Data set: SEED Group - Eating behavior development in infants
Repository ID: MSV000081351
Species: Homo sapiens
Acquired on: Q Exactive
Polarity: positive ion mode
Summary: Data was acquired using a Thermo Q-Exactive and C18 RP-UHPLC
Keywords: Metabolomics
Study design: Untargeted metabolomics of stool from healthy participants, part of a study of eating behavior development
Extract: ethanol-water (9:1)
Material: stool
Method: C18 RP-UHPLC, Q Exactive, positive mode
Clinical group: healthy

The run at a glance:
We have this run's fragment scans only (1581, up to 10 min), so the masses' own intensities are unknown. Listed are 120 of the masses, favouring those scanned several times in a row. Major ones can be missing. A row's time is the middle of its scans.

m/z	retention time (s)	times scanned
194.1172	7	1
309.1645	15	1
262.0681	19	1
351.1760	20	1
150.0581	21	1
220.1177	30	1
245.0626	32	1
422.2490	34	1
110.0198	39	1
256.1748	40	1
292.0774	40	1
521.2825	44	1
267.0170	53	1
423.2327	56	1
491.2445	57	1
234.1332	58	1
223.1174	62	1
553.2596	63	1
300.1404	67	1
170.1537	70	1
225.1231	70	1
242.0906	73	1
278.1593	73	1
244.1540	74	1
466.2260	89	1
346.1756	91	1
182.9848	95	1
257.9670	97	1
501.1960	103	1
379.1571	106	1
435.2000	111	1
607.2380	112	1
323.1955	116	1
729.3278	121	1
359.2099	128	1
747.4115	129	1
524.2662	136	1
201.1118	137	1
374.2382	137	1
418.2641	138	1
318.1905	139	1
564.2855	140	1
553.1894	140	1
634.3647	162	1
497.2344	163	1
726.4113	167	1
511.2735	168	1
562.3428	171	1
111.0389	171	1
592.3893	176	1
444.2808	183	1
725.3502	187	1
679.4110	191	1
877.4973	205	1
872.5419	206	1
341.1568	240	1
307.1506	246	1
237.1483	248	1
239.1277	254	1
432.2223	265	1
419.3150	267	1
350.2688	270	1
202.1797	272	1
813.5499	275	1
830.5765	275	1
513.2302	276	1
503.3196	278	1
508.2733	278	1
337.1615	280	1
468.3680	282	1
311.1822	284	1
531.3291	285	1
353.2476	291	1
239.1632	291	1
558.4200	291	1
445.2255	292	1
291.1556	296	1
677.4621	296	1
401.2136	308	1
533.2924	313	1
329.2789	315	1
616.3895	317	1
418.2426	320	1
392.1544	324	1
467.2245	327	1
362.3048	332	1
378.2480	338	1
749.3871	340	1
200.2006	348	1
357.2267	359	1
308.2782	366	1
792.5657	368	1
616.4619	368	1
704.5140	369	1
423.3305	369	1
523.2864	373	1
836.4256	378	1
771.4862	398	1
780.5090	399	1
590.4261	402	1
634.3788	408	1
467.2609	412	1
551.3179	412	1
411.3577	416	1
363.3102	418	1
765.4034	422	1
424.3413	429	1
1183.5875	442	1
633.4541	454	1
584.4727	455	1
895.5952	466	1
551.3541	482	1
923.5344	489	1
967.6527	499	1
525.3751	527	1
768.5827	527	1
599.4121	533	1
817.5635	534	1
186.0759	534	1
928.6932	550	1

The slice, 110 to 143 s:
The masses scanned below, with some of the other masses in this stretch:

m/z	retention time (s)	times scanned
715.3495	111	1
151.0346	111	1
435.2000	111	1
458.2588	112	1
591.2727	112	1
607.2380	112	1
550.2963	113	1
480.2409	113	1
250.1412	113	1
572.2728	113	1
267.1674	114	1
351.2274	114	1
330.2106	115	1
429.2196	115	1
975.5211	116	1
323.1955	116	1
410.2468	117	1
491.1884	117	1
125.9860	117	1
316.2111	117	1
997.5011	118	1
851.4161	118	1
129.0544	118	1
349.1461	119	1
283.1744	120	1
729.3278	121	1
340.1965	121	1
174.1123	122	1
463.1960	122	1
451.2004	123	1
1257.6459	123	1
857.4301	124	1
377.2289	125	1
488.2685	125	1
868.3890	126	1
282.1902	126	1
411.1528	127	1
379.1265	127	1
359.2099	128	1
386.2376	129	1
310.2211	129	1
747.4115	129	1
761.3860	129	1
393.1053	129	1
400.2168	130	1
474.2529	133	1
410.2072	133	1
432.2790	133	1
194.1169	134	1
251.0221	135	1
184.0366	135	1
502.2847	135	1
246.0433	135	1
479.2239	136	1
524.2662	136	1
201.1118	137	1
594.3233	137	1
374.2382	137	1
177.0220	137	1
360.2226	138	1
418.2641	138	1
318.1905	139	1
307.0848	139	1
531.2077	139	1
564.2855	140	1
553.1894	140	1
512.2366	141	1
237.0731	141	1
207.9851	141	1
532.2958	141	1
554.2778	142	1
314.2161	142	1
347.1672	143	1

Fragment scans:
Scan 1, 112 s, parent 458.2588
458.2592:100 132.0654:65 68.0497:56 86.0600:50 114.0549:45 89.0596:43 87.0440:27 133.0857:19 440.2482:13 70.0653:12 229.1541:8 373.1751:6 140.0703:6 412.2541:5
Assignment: Best ion formula, uncertain: C19H40NO11+. A better scan would help confirm this.
Annotated peaks: 458.2592: C19H40NO11+ (precursor); 440.2482: C19H38NO10+; 412.2541: C18H38NO9+; 140.0703: C7H10NO2+; 132.0654: C5H10NO3+; 114.0549: C5H8NO2+; 89.0596: C4H9O2+; 87.0440: C4H7O2+; 86.0600: C4H8NO+; 70.0653: C4H8N+; 68.0497: C4H6N+

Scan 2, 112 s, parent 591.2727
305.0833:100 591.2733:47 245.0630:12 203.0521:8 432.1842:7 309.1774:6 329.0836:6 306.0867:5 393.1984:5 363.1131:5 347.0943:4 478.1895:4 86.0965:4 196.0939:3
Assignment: Best ion formula, uncertain: C24H44N2NaO13+.
Annotated peaks: 591.2733: C24H44N2NaO13+ (precursor); 393.1984: C18H30N2NaO6+; 363.1131: C11H23O13+; 309.1774: C14H26N2NaO4+; 245.0630: C8H14NaO7+; 203.0521: C6H12NaO6+

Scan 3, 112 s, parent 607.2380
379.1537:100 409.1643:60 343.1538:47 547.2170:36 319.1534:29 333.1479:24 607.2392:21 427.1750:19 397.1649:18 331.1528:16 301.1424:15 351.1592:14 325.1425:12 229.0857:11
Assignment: Best ion formula, uncertain: C30H39O13+.
Annotated peaks: 607.2392: C30H39O13+ (precursor); 547.2170: C28H35O11+; 427.1750: C24H27O7+; 409.1643: C24H25O6+; 397.1649: C23H25O6+; 379.1537: C23H23O5+; 351.1592: C22H23O4+; 343.1538: C20H23O5+; 333.1479: C22H21O3+; 331.1528: C19H23O5+; 325.1425: C20H21O4+; 319.1534: C18H23O5+; 301.1424: C18H21O4+; 229.0857: C14H13O3+

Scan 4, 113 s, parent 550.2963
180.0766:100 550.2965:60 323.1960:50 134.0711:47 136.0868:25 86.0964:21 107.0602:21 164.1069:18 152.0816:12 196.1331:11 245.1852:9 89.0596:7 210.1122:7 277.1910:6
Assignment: Formula candidates: C24H44N3O11+ 0.81. The first would be C24H43N3O11 as [M+H]+. If C24H44N3O11+: fragments: 323.1960 C17H27N2O4+, 277.1910 C16H25N2O2+, 245.1852 C12H25N2O3+, 210.1122 C11H16NO3+, 196.1331 C11H18NO2+, 180.0766 C8H10N3O2+, 164.1069 C10H14NO+, 152.0816 C7H10N3O+, 136.0868 C7H10N3+, 134.0711 C7H8N3+, 107.0602 C6H7N2+, 89.0596 C4H9O2+, 86.0964 C5H12N+.

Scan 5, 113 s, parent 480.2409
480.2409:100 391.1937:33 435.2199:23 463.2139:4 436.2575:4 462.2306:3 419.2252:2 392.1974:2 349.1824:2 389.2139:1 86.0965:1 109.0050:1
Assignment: Precursor loses NH3 to 463.2139, CH3NO to 435.2199.

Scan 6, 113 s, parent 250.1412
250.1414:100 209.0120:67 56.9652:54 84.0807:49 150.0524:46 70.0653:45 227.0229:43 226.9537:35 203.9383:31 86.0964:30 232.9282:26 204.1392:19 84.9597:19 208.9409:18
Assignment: Composition C12H21NNaO3+; not identified further. This ion alone may not settle the call.

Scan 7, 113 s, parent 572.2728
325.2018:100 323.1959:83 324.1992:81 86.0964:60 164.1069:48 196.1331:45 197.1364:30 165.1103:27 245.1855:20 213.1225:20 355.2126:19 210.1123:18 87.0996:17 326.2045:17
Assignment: Small ions: 164.1069 C10H14NO+, 86.0964 C5H12N+. Commonly read as 86.0964 (leucine or isoleucine immonium), though other structures fit.

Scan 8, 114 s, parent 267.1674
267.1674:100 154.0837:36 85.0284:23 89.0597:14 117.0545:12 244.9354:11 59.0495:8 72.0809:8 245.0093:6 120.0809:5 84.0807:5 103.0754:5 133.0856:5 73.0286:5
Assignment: C12H24N2NaO3+; most likely C12H24N2O3 as [M+Na]+. No structure assigned. A better scan would help confirm this.
Annotated peaks: 267.1674: C12H24N2NaO3+ (precursor); 154.0837: C6H13NNaO2+; 120.0809: C8H10N+; 117.0545: C5H9O3+; 103.0754: C5H11O2+; 85.0284: C4H5O2+; 84.0807: C5H10N+; 73.0286: C3H5O2+; 72.0809: C4H10N+; 59.0495: C3H7O+

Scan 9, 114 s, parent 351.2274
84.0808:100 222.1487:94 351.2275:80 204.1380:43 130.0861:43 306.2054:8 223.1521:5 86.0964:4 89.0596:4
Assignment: Formula candidates: C19H31N2O4+ 0.66. The first would be C19H30N2O4 as [M+H]+. If C19H31N2O4+: assigned product ions: 306.2054 C18H28NO3+, 222.1487 C13H20NO2+, 204.1380 C13H18NO+, 130.0861 C6H12NO2+, 86.0964 C5H12N+, 84.0808 C5H10N+.

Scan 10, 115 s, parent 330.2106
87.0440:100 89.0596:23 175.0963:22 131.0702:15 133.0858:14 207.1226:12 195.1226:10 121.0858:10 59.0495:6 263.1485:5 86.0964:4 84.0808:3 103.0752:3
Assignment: C13H32NO8+; most likely C13H28O8 as [M+NH4]+. No structure assigned. Class: Organooxygen compounds.
Candidates for C13H28O8 [M+NH4]+, with the chance of each: 0.06 OCCOCCOCCOCCOCCOCC(O)CO; 0.05 COC(O)COCCOCCOCCOCCOCCO; 0.89 none of these
Annotated peaks: 263.1485: C12H23O6+; 195.1226: C8H19O5+; 175.0963: C8H15O4+; 131.0702: C6H11O3+; 121.0858: C5H13O3+; 89.0596: C4H9O2+; 87.0440: C4H7O2+; 59.0495: C3H7O+

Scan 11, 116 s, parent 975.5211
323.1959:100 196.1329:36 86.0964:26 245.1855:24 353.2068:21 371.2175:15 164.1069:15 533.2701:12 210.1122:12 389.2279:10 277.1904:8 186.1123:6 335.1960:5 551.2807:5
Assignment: Small ions: 164.1069 C10H14NO+, 86.0964 C5H12N+. Commonly read as 86.0964 (leucine or isoleucine immonium), though other structures fit.

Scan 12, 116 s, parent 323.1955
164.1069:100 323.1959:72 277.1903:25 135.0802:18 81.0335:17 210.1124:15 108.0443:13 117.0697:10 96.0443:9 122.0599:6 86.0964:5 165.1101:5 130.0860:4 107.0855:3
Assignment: C17H27N2O4+; most likely C17H26N2O4 as [M+H]+. No structure assigned. Class: Carboxylic acids and derivatives.
Annotated peaks: 323.1959: C17H27N2O4+ (precursor); 277.1903: C16H25N2O2+; 210.1124: C11H16NO3+; 164.1069: C10H14NO+; 135.0802: C9H11O+; 130.0860: C6H12NO2+; 122.0599: C7H8NO+; 117.0697: C9H9+; 108.0443: C6H6NO+; 96.0443: C5H6NO+; 86.0964: C5H12N+; 81.0335: C5H5O+

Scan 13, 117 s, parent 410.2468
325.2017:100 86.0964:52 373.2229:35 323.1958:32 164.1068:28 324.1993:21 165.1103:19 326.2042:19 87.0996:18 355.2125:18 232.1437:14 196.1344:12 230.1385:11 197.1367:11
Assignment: Small ions: 164.1068 C10H14NO+, 86.0964 C5H12N+. Commonly read as 86.0964 (leucine or isoleucine immonium), though other structures fit.

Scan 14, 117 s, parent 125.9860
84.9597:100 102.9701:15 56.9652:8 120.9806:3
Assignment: Likely calcium adduct ion: CaC3H4NO2+.

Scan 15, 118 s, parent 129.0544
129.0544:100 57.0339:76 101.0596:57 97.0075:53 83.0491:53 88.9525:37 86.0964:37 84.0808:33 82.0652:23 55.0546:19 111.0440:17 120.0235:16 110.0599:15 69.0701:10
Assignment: Precursor loses H2O to 111.0440, CO to 101.0596, CH2O2 to 83.0491, C2H2O3 to 55.0546. Small ions: 111.0440 C6H7O2+, 101.0596 C5H9O2+, 83.0491 C5H7O+, 69.0701 C5H9+, 57.0339 C3H5O+, 55.0546 C4H7+.

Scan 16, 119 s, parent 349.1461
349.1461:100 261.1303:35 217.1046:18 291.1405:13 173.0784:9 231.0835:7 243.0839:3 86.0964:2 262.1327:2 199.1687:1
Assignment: Best ion formula, uncertain: C13H26NaO9+. This ion alone may not settle the call.
Annotated peaks: 349.1461: C13H26NaO9+ (precursor); 291.1405: C11H24NaO7+; 261.1303: C10H22NaO6+; 243.0839: C9H16NaO6+; 231.0835: C8H16NaO6+; 217.1046: C8H18NaO5+; 173.0784: C6H14NaO4+

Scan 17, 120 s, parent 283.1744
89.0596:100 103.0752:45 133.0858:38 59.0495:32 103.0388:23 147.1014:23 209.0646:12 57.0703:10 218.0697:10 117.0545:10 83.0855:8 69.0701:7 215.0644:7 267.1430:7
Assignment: Tentatively Hexaethylene glycol, OCCOCCOCCOCCOCCOCCO (C12H26O7, [M+H]+).
Candidates for C12H26O7 [M+H]+, with the chance of each: 0.58 Hexaethylene glycol, OCCOCCOCCOCCOCCOCCO; 0.06 COCC(O)COCCOCCOCC(O)COC; 0.05 COCCOCCOCCOCCOCCOCO; 0.31 none of these
Annotated peaks: 267.1430: C11H23O7+; 147.1014: C7H15O3+; 117.0545: C5H9O3+; 103.0752: C5H11O2+; 103.0388: C4H7O3+; 89.0596: C4H9O2+; 83.0855: C6H11+; 69.0701: C5H9+; 59.0495: C3H7O+; 57.0703: C4H9+

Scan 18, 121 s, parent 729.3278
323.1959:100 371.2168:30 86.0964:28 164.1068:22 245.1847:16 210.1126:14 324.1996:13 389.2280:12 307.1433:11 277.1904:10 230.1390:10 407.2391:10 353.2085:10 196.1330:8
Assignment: Small ions: 164.1068 C10H14NO+, 86.0964 C5H12N+. Commonly read as 86.0964 (leucine or isoleucine immonium), though other structures fit.

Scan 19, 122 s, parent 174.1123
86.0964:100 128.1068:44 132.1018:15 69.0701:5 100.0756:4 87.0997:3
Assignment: [M+H]+ of C8H15NO3; a weak lead is N-acetyl-l-leucine, CC(=O)NC(CC(C)C)C(=O)O or something close to it. Class: Carboxylic acids and derivatives.
Annotated peaks: 132.1018: C6H14NO2+; 128.1068: C7H14NO+; 100.0756: C5H10NO+; 86.0964: C5H12N+; 69.0701: C5H9+

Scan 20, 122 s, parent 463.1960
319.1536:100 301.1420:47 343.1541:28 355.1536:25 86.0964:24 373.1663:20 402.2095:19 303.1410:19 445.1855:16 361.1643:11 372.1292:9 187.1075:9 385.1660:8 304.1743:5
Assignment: Precursor loses H2O to 445.1855. Small ions: 86.0964 C5H12N+. Commonly read as 86.0964 (leucine or isoleucine immonium), though other structures fit.

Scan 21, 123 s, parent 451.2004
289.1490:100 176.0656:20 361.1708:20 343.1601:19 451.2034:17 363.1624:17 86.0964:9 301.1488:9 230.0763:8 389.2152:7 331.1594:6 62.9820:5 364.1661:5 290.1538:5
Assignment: Formula candidates: C21H31N4O5S+ 0.24. Precursor loses C6H10O5 to 289.1490. Small ions: 86.0964 C5H12N+.

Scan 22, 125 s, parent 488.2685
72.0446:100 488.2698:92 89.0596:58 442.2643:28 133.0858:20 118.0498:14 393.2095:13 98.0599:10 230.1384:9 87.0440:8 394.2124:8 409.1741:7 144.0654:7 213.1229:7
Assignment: Precursor loses CH2O2 to 442.2643. Small ions: 144.0654 C6H10NO3+, 118.0498 C4H8NO3+, 98.0599 C5H8NO+, 89.0596 C4H9O2+, 87.0440 C4H7O2+, 72.0446 C3H6NO+. Commonly read as 89.0596 (polyethylene glycol unit), though other structures fit.

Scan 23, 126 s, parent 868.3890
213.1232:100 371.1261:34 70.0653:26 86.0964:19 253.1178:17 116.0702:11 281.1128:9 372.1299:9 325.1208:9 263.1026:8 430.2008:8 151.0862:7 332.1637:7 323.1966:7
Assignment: Small ions: 151.0862 C8H11N2O+, 116.0702 C5H10NO2+, 86.0964 C5H12N+, 70.0653 C4H8N+. Commonly read as 86.0964 (leucine or isoleucine immonium), 70.0653 (proline immonium), though other structures fit.

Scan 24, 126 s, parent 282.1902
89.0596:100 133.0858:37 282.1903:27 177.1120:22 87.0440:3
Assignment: [M+NH4]+ of C12H24O6, probably 18-Crown-6, C1COCCOCCOCCOCCOCCO1. Class: Organooxygen compounds.
Candidates for C12H24O6 [M+NH4]+, with the chance of each: 0.79 18-Crown-6, C1COCCOCCOCCOCCOCCO1; 0.21 none of these
Annotated peaks: 282.1903: C12H28NO6+ (precursor); 177.1120: C8H17O4+; 89.0596: C4H9O2+

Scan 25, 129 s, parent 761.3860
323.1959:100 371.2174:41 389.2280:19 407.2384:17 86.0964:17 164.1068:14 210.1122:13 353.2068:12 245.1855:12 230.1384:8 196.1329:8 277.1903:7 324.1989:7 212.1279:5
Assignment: Small ions: 164.1068 C10H14NO+, 86.0964 C5H12N+. Commonly read as 86.0964 (leucine or isoleucine immonium), though other structures fit.

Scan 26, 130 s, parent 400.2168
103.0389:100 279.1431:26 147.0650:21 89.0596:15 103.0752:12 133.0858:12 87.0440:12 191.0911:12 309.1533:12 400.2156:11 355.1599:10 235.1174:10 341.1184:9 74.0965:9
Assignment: C16H34NO10+; most likely C16H30O10 as [M+NH4]+. No structure assigned. Class: Carboxylic acids and derivatives.
Candidates for C16H30O10 [M+NH4]+, with the chance of each: 0.14 COC(=O)CCOCCOCCOCCOCCOCCOCC(=O)O; 0.11 CCOC(=O)COCCOCCOCCOCCOCCOCC(=O)O (in silico); 0.75 none of these
Annotated peaks: 400.2156: C16H34NO10+ (precursor); 355.1599: C14H27O10+; 309.1533: C13H25O8+; 279.1431: C12H23O7+; 235.1174: C10H19O6+; 191.0911: C8H15O5+; 147.0650: C6H11O4+; 103.0752: C5H11O2+; 103.0389: C4H7O3+; 89.0596: C4H9O2+; 87.0440: C4H7O2+

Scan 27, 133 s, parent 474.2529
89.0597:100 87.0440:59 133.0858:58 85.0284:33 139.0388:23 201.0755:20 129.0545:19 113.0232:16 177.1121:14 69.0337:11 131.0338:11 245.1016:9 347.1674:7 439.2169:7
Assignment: C19H40NO12+; most likely C19H36O12 as [M+NH4]+. No structure assigned.
Annotated peaks: 439.2169: C19H35O11+; 245.1016: C11H17O6+; 201.0755: C9H13O5+; 177.1121: C8H17O4+; 139.0388: C7H7O3+; 131.0338: C5H7O4+; 129.0545: C6H9O3+; 113.0232: C5H5O3+; 89.0597: C4H9O2+; 87.0440: C4H7O2+; 85.0284: C4H5O2+; 69.0337: C4H5O+

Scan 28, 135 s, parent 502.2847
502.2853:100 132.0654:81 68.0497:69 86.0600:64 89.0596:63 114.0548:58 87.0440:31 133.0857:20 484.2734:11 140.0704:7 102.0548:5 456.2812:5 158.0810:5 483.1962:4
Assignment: C21H44NO12+; most likely C21H43NO12 as [M+H]+. No structure assigned.
Annotated peaks: 502.2853: C21H44NO12+ (precursor); 484.2734: C21H42NO11+; 456.2812: C20H42NO10+; 158.0810: C7H12NO3+; 140.0704: C7H10NO2+; 132.0654: C5H10NO3+; 114.0548: C5H8NO2+; 102.0548: C4H8NO2+; 89.0596: C4H9O2+; 87.0440: C4H7O2+; 86.0600: C4H8NO+; 68.0497: C4H6N+

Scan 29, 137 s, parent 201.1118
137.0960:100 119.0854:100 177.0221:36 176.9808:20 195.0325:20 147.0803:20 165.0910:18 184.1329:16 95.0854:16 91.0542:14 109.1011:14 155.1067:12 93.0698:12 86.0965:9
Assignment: C10H17O4+; most likely C10H16O4 as [M+H]+. No structure assigned.
Annotated peaks: 165.0910: C10H13O2+; 155.1067: C9H15O2+; 147.0803: C10H11O+; 137.0960: C9H13O+; 119.0854: C9H11+; 109.1011: C8H13+; 95.0854: C7H11+; 93.0698: C7H9+; 91.0542: C7H7+

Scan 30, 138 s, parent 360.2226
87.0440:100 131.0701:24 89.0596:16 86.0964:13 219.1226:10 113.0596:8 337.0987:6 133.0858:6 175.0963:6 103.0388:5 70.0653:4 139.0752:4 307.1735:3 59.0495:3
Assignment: Best ion formula, uncertain: C14H34NO9+.
Annotated peaks: 175.0963: C8H15O4+; 139.0752: C8H11O2+; 131.0701: C6H11O3+; 113.0596: C6H9O2+; 103.0388: C4H7O3+; 89.0596: C4H9O2+; 87.0440: C4H7O2+

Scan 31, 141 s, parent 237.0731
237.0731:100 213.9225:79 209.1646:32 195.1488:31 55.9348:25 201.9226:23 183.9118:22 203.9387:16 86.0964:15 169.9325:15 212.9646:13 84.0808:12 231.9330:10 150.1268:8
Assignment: Small ions: 86.0964 C5H12N+, 84.0808 C5H10N+. Commonly read as 86.0964 (leucine or isoleucine immonium), though other structures fit.

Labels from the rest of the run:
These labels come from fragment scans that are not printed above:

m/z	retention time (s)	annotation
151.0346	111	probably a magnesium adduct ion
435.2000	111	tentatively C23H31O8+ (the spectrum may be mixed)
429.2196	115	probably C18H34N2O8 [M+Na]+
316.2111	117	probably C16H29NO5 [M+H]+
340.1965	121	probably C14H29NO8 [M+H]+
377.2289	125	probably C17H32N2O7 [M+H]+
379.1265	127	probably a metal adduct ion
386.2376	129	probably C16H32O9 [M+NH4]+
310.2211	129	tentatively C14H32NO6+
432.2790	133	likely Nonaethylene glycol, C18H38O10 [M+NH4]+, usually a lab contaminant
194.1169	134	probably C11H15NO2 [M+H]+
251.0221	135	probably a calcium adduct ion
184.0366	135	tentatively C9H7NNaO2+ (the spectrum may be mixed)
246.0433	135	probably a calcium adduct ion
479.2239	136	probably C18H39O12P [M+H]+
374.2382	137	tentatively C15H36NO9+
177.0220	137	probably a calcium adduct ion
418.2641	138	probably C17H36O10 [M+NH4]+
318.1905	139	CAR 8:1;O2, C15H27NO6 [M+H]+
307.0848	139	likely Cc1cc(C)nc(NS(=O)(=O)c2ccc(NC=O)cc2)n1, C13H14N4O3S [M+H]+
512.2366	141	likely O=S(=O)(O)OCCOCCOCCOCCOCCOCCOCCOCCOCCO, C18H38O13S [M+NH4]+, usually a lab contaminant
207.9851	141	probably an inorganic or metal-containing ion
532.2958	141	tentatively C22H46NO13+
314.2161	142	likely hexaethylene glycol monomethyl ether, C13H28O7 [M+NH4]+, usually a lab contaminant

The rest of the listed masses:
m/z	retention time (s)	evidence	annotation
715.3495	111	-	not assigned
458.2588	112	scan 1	tentatively C19H40NO11+
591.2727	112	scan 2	tentatively C24H44N2NaO13+
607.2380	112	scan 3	tentatively C30H39O13+
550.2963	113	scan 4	not assigned
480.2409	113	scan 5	not assigned
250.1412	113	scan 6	probably C12H21NNaO3+
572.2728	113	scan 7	not assigned
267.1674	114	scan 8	probably C12H24N2O3 [M+Na]+
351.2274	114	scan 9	not assigned
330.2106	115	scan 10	probably C13H28O8 [M+NH4]+
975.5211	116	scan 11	not assigned
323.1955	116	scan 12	probably C17H26N2O4 [M+H]+
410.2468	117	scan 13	not assigned
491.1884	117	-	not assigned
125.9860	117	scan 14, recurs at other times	probably a calcium adduct ion (perhaps background, or a peak's tail)
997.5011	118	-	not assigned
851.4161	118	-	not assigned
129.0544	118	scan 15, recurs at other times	not assigned (perhaps background, or a peak's tail)
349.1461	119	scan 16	tentatively C13H26NaO9+
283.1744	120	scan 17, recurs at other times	tentatively Hexaethylene glycol, C12H26O7 [M+H]+, usually a lab contaminant (perhaps background, or a peak's tail)
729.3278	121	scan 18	not assigned
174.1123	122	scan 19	tentatively N-acetyl-l-leucine or an isomer, C8H15NO3 [M+H]+
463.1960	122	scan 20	not assigned
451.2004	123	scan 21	not assigned
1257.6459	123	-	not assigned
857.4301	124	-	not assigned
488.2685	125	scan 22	not assigned
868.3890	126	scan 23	not assigned
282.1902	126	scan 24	likely 18-Crown-6, C12H24O6 [M+NH4]+, usually a lab contaminant
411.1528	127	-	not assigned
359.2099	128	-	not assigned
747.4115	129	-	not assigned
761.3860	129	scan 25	not assigned
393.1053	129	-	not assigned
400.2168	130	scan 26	probably C16H30O10 [M+NH4]+
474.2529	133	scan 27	probably C19H36O12 [M+NH4]+
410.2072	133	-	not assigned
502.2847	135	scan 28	probably C21H43NO12 [M+H]+
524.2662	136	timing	probably [M+Na]+ of the molecule that gives 502.2847 (C21H43NO12)
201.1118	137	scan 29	probably C10H16O4 [M+H]+
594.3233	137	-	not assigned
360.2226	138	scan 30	tentatively C14H34NO9+
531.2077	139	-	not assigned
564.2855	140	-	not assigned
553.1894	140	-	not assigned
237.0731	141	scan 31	not assigned
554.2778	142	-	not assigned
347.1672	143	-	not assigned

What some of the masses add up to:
- At 135 s, 2 masses probably come from one molecule, C21H43NO12: 502.2847 [M+H]+ and 524.2662 [M+Na]+.